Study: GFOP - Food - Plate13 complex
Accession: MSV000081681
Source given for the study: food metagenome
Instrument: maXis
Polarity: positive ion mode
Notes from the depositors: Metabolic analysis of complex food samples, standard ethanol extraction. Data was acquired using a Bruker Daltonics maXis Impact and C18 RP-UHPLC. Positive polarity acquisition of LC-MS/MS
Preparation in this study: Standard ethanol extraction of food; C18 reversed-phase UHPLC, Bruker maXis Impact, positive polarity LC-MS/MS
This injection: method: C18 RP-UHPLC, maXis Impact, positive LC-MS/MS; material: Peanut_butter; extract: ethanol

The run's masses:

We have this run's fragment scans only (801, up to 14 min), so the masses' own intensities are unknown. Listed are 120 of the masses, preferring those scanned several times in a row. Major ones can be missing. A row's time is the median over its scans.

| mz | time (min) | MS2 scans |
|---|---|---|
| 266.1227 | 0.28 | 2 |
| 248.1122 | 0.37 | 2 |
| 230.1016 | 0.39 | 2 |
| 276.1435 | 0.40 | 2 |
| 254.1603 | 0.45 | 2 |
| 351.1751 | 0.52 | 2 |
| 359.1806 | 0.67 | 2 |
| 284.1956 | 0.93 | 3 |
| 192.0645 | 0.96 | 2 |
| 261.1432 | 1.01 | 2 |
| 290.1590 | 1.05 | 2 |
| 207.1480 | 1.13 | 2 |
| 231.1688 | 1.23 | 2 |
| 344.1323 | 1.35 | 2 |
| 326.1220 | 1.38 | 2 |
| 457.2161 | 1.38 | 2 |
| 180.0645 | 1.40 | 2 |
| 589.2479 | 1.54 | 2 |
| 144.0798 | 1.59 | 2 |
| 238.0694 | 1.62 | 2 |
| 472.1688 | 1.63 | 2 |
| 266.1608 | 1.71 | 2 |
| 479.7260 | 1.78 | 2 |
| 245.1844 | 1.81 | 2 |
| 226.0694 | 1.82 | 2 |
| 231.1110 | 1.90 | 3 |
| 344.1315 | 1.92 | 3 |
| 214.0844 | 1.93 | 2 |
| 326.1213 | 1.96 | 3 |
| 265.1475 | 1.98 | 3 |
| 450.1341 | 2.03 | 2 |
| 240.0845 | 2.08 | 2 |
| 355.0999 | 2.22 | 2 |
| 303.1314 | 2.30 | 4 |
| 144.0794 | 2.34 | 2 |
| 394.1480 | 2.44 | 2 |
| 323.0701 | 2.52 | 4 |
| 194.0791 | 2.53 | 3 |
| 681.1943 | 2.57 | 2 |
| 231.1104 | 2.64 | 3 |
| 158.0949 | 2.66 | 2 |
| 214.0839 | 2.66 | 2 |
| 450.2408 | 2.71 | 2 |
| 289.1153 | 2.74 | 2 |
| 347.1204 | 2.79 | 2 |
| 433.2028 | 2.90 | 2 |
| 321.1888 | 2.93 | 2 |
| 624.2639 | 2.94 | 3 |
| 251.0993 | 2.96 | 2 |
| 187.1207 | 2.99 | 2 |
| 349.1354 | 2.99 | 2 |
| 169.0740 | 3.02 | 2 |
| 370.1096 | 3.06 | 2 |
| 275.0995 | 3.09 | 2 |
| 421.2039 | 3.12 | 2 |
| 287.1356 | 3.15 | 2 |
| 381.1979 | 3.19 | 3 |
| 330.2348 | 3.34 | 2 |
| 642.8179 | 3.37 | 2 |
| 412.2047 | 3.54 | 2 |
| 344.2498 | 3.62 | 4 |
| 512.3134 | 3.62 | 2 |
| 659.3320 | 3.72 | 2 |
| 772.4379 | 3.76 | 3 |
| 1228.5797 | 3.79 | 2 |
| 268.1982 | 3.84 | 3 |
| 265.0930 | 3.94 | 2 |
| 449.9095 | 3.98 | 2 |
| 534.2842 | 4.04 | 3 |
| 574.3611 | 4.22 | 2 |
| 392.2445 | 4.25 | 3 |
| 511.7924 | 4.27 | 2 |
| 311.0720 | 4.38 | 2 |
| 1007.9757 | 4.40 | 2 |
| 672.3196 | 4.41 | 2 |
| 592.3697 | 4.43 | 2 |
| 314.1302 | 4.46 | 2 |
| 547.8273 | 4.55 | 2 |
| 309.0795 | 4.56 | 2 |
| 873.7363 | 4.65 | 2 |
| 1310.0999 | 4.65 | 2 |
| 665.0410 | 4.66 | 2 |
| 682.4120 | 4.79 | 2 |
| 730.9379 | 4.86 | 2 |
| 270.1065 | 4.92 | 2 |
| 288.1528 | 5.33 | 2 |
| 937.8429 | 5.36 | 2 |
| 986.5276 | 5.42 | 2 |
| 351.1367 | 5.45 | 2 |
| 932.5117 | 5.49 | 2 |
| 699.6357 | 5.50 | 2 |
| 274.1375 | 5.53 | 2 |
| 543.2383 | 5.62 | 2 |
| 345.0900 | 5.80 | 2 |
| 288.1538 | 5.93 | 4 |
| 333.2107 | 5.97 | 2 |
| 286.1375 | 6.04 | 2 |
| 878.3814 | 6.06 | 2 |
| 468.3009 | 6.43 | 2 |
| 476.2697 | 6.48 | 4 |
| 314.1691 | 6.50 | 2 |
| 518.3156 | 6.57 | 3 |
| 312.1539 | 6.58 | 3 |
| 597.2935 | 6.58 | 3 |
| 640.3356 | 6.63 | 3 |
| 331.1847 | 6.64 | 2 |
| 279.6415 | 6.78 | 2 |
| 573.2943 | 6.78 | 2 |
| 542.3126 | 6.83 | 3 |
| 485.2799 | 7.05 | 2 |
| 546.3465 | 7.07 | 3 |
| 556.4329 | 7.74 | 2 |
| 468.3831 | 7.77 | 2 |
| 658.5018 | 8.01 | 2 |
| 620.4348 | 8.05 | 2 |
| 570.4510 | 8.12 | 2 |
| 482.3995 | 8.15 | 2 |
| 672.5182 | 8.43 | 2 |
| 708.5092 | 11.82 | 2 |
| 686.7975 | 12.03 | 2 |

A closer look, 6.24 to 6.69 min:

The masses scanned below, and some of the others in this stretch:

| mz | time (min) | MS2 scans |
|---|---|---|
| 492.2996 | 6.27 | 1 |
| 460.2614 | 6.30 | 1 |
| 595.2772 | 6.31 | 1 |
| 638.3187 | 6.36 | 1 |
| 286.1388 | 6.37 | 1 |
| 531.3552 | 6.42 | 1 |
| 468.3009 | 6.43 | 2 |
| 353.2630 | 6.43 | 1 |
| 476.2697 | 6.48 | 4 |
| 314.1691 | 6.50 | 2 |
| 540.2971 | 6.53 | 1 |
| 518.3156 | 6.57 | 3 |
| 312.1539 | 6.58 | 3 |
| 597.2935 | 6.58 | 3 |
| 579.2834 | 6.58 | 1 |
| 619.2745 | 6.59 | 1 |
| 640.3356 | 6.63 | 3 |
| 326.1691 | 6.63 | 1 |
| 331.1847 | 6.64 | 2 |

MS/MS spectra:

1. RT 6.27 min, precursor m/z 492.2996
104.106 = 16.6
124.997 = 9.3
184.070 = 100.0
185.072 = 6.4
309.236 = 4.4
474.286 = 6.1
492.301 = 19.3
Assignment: Composition C24H47NO7P+; not identified further. A better scan would help confirm this.

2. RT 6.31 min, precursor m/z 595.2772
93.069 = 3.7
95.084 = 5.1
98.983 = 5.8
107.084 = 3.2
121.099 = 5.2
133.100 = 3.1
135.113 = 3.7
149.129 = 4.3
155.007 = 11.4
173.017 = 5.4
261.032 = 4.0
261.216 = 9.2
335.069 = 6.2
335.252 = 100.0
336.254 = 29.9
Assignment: Fragment formulas: 335.069 C9H20O11P+, 98.983 H4O4P+. Probably LPI 18:3, C27H47O12P, as [M+H]+.

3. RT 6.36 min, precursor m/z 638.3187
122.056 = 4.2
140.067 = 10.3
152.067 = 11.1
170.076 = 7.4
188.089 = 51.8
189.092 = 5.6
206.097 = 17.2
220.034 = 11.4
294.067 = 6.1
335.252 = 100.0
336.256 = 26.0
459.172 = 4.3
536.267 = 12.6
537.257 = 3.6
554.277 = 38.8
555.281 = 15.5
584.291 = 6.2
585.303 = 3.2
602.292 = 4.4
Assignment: [M+H]+ of C29H52NO12P; a weak lead is Hexosyl LPE 18:3, CCC=CCC=CCC=CCCCCCCCC(=O)OC(CO)COP(=O)(O)OCCNC1OC(CO)C(O)C(O)C1O or something close to it.
Possible structures for C29H52NO12P [M+H]+ (probability): Hexosyl LPE 18:3, CCC=CCC=CCC=CCCCCCCCC(=O)OC(CO)COP(=O)(O)OCCNC1OC(CO)C(O)C(O)C1O (0.19); CCC=CCC=CCC=CCCCCCCCC(=O)OCC(O)COP(=O)(O)OCCNCC1(O)OCC(O)C(O)C1O (in silico) (0.07); CCC=CCC=CCC=CCCCCCCCC(=O)OC(CO)COP(=O)(O)OCCNCC1(O)OCC(O)C(O)C1O (in silico) (0.04); none of these (0.70)

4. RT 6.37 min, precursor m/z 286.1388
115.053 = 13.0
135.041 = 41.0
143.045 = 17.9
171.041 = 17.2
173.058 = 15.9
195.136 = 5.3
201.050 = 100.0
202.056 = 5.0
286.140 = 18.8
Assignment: Best ion formula, uncertain: C17H20NO3+. A better scan would help confirm this. Some main peaks are unassigned, so the spectrum may be mixed.

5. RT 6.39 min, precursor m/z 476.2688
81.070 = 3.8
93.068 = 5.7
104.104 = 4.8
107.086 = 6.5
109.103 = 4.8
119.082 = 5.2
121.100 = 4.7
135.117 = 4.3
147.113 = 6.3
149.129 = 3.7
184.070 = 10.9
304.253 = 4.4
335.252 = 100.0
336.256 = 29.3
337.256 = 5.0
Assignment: Assigned product ions: 335.252 C21H35O3+, 107.086 C8H11+, 93.068 C7H9+. Composition C23H43NO7P+; not identified further.

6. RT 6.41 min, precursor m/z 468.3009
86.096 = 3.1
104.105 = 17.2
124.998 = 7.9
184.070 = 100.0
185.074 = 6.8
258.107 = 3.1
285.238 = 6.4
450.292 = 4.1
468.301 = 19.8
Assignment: Best ion formula, uncertain: C22H47NO7P+. A better scan would help confirm this.

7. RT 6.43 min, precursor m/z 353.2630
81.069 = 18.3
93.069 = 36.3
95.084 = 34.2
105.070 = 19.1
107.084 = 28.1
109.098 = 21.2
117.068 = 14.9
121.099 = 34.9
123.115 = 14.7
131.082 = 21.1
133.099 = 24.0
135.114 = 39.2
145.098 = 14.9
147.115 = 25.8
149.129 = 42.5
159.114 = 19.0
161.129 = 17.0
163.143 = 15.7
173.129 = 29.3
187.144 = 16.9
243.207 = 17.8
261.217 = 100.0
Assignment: Unassigned.

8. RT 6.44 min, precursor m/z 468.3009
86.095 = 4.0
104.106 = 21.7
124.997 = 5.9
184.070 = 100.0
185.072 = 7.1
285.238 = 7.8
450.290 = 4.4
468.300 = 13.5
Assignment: Best ion formula, uncertain: C22H47NO7P+. A better scan would help confirm this.

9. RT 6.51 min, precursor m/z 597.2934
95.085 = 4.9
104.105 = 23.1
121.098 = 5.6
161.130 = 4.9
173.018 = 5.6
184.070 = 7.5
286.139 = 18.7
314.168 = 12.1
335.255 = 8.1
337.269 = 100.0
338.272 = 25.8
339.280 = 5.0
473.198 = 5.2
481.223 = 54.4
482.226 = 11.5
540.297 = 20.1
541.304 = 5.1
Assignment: Fragments: 337.269 C21H37O3+, 335.255 C21H35O3+, 173.018 C3H10O6P+. Tentatively the lipid LPI 18:2 (C27H49O12P, [M+H]+).

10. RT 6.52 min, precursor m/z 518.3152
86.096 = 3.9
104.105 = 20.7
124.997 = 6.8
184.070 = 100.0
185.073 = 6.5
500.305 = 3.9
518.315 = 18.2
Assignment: Composition C26H49NO7P+; not identified further. This ion alone may not settle the call.

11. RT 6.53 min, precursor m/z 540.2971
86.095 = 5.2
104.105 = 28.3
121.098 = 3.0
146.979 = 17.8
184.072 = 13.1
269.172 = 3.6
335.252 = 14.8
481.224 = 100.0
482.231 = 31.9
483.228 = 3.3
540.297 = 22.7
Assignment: Precursor loses C3H9N to 481.224. Peaks explained: 482.231 C22H38NNaO7P+, 104.105 C5H14NO+. Composition C26H48NNaO7P+; not identified further.

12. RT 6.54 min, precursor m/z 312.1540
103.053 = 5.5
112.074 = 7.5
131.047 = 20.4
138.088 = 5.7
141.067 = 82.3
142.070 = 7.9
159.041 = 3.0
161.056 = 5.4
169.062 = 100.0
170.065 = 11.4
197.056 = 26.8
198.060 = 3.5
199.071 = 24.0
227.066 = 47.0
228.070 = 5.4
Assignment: Best ion formula, uncertain: C19H22NO3+. A better scan would help confirm this. Some main peaks are unassigned, so the spectrum may be mixed.

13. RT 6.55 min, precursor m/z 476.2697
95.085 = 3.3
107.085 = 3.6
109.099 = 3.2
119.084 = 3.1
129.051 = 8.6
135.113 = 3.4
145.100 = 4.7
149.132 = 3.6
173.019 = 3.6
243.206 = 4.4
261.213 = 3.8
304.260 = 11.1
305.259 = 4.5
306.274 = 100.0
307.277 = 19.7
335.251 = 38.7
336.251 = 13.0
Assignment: Precursor loses C2H8NO4P to 335.251. Probably LPE 18:3, C23H42NO7P, as [M+H]+.

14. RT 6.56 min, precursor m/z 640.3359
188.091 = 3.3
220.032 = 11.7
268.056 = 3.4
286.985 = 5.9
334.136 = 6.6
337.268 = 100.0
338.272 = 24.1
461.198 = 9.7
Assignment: Ion C29H55NO12P+, likely [M+H]+ of C29H54NO12P; structure open.
Possible structures for C29H54NO12P [M+H]+ (probability): CCCCCC=CCC=CCCCCCCCC(=O)OC(CO)COP(=O)(O)OCCNCC1(O)OCC(O)C(O)C1O (0.19); CCCCCC=CCC=CCCCCCCCC(=O)OCC(O)COP(=O)(O)OCCNCC1(O)OCC(O)C(O)C1O (0.18); none of these (0.63)

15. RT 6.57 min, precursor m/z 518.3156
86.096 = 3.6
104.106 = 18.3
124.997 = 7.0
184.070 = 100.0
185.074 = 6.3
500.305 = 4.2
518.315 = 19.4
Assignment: Best ion formula, uncertain: C26H49NO7P+. This ion alone may not settle the call.

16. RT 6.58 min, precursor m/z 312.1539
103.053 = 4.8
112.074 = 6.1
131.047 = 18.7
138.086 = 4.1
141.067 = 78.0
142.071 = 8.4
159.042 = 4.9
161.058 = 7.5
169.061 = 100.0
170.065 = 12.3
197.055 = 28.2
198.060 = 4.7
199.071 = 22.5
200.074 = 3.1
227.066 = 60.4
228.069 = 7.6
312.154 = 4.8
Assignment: Best ion formula, uncertain: C19H22NO3+. A better scan would help confirm this. Some main peaks are unassigned, so the spectrum may be mixed.

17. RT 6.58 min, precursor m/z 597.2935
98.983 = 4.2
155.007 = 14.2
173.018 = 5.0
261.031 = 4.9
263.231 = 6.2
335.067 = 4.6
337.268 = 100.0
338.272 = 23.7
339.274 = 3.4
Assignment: Best ion formula, uncertain: C27H50O12P+. A better scan would help confirm this.

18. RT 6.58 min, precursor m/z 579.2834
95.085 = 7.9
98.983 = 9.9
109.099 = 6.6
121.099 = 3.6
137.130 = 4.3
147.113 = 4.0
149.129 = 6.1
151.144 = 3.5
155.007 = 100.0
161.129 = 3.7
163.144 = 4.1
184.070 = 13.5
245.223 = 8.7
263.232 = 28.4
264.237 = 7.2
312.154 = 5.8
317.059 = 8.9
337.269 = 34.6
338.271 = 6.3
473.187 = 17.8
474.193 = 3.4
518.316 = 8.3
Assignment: Best ion formula, uncertain: C27H48O11P+. A better scan would help confirm this. Some main peaks are unassigned, so the spectrum may be mixed.

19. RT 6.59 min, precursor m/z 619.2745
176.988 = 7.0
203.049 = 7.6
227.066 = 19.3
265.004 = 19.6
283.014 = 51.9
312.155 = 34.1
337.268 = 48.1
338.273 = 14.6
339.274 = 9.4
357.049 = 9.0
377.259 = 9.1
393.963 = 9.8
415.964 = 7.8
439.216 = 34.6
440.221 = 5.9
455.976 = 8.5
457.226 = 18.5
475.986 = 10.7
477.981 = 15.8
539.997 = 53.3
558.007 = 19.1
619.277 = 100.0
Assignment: Comes out with scan 9, and together they fit one molecule, C27H49O12P, as [M+H]+ there and [M+Na]+ here. The ion is then C27H49NaO12P+.

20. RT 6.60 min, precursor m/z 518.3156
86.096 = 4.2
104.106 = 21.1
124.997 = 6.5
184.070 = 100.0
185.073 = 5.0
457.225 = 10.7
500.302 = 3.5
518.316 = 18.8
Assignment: Best ion formula, uncertain: C26H49NO7P+. This ion alone may not settle the call.

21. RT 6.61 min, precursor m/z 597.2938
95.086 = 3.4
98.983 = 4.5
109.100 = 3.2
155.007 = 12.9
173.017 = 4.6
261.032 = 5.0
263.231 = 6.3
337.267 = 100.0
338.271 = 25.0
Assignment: Tentatively the lipid LPI 18:2 (C27H49O12P, [M+H]+).

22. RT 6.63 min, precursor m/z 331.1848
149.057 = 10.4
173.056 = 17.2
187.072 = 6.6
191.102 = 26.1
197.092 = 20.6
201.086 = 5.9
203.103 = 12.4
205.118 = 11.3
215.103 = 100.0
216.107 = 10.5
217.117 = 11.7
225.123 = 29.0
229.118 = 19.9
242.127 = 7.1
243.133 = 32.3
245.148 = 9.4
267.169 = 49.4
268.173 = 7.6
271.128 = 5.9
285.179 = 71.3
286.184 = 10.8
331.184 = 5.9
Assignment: Precursor loses CH2O2 to 285.179, CH2O2 + H2O to 267.169. Best ion formula, uncertain: C20H27O4+. A better scan would help confirm this. Some main peaks are unassigned, so the spectrum may be mixed.

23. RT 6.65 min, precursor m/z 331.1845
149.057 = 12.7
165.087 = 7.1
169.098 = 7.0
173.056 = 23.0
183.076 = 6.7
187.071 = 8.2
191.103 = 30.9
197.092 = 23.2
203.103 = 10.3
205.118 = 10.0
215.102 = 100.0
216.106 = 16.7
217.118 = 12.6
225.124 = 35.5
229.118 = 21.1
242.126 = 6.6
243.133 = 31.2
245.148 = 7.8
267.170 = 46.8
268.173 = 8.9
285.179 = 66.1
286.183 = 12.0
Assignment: Precursor loses CH2O2 to 285.179, CH2O2 + H2O to 267.170. Best ion formula, uncertain: C20H27O4+. The call may need more than this one scan. Some main peaks are unassigned, so the spectrum may be mixed.

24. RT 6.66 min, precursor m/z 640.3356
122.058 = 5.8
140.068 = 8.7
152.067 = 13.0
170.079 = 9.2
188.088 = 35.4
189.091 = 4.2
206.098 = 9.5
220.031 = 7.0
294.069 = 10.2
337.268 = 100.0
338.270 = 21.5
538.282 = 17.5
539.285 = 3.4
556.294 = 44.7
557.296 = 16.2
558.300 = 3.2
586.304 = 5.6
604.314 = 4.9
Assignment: Peaks explained: 586.304 C29H49NO9P+, 170.079 C8H12NO3+, 122.058 C7H8NO+. Composition C29H55NO12P+; not identified further.

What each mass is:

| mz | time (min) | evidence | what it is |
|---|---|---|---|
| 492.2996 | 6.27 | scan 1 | probably C24H47NO7P+ |
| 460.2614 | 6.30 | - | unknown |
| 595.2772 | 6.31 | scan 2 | likely LPI 18:3, C27H47O12P [M+H]+ |
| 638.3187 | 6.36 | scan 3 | tentatively Hexosyl LPE 18:3 or an isomer, C29H52NO12P [M+H]+ |
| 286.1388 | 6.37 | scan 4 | tentatively C17H20NO3+ (the spectrum may be mixed) |
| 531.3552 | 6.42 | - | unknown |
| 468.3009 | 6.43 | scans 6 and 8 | tentatively C22H47NO7P+ |
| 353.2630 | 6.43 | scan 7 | unknown |
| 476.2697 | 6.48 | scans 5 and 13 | likely LPE 18:3, C23H42NO7P [M+H]+ |
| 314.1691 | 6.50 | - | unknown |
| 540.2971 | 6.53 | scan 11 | probably C26H48NNaO7P+ |
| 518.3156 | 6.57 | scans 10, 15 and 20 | probably C26H49NO7P+ |
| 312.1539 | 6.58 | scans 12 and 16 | tentatively C19H22NO3+ (the spectrum may be mixed) |
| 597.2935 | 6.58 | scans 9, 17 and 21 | tentatively LPI 18:2, C27H49O12P [M+H]+ |
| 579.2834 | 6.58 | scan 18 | tentatively C27H48O11P+ (the spectrum may be mixed) |
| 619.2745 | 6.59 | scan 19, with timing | probably [M+Na]+ of the molecule that gives 597.2935 (tentatively LPI 18:2) |
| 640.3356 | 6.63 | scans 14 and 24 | probably C29H54NO12P [M+H]+ |
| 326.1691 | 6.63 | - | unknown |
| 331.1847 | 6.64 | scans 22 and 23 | tentatively C20H27O4+ (the spectrum may be mixed) |

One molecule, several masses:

- At 6.58 min, 2 masses probably come from one molecule, tentatively LPI 18:2 (C27H49O12P): 597.2935 [M+H]+ and 619.2745 [M+Na]+.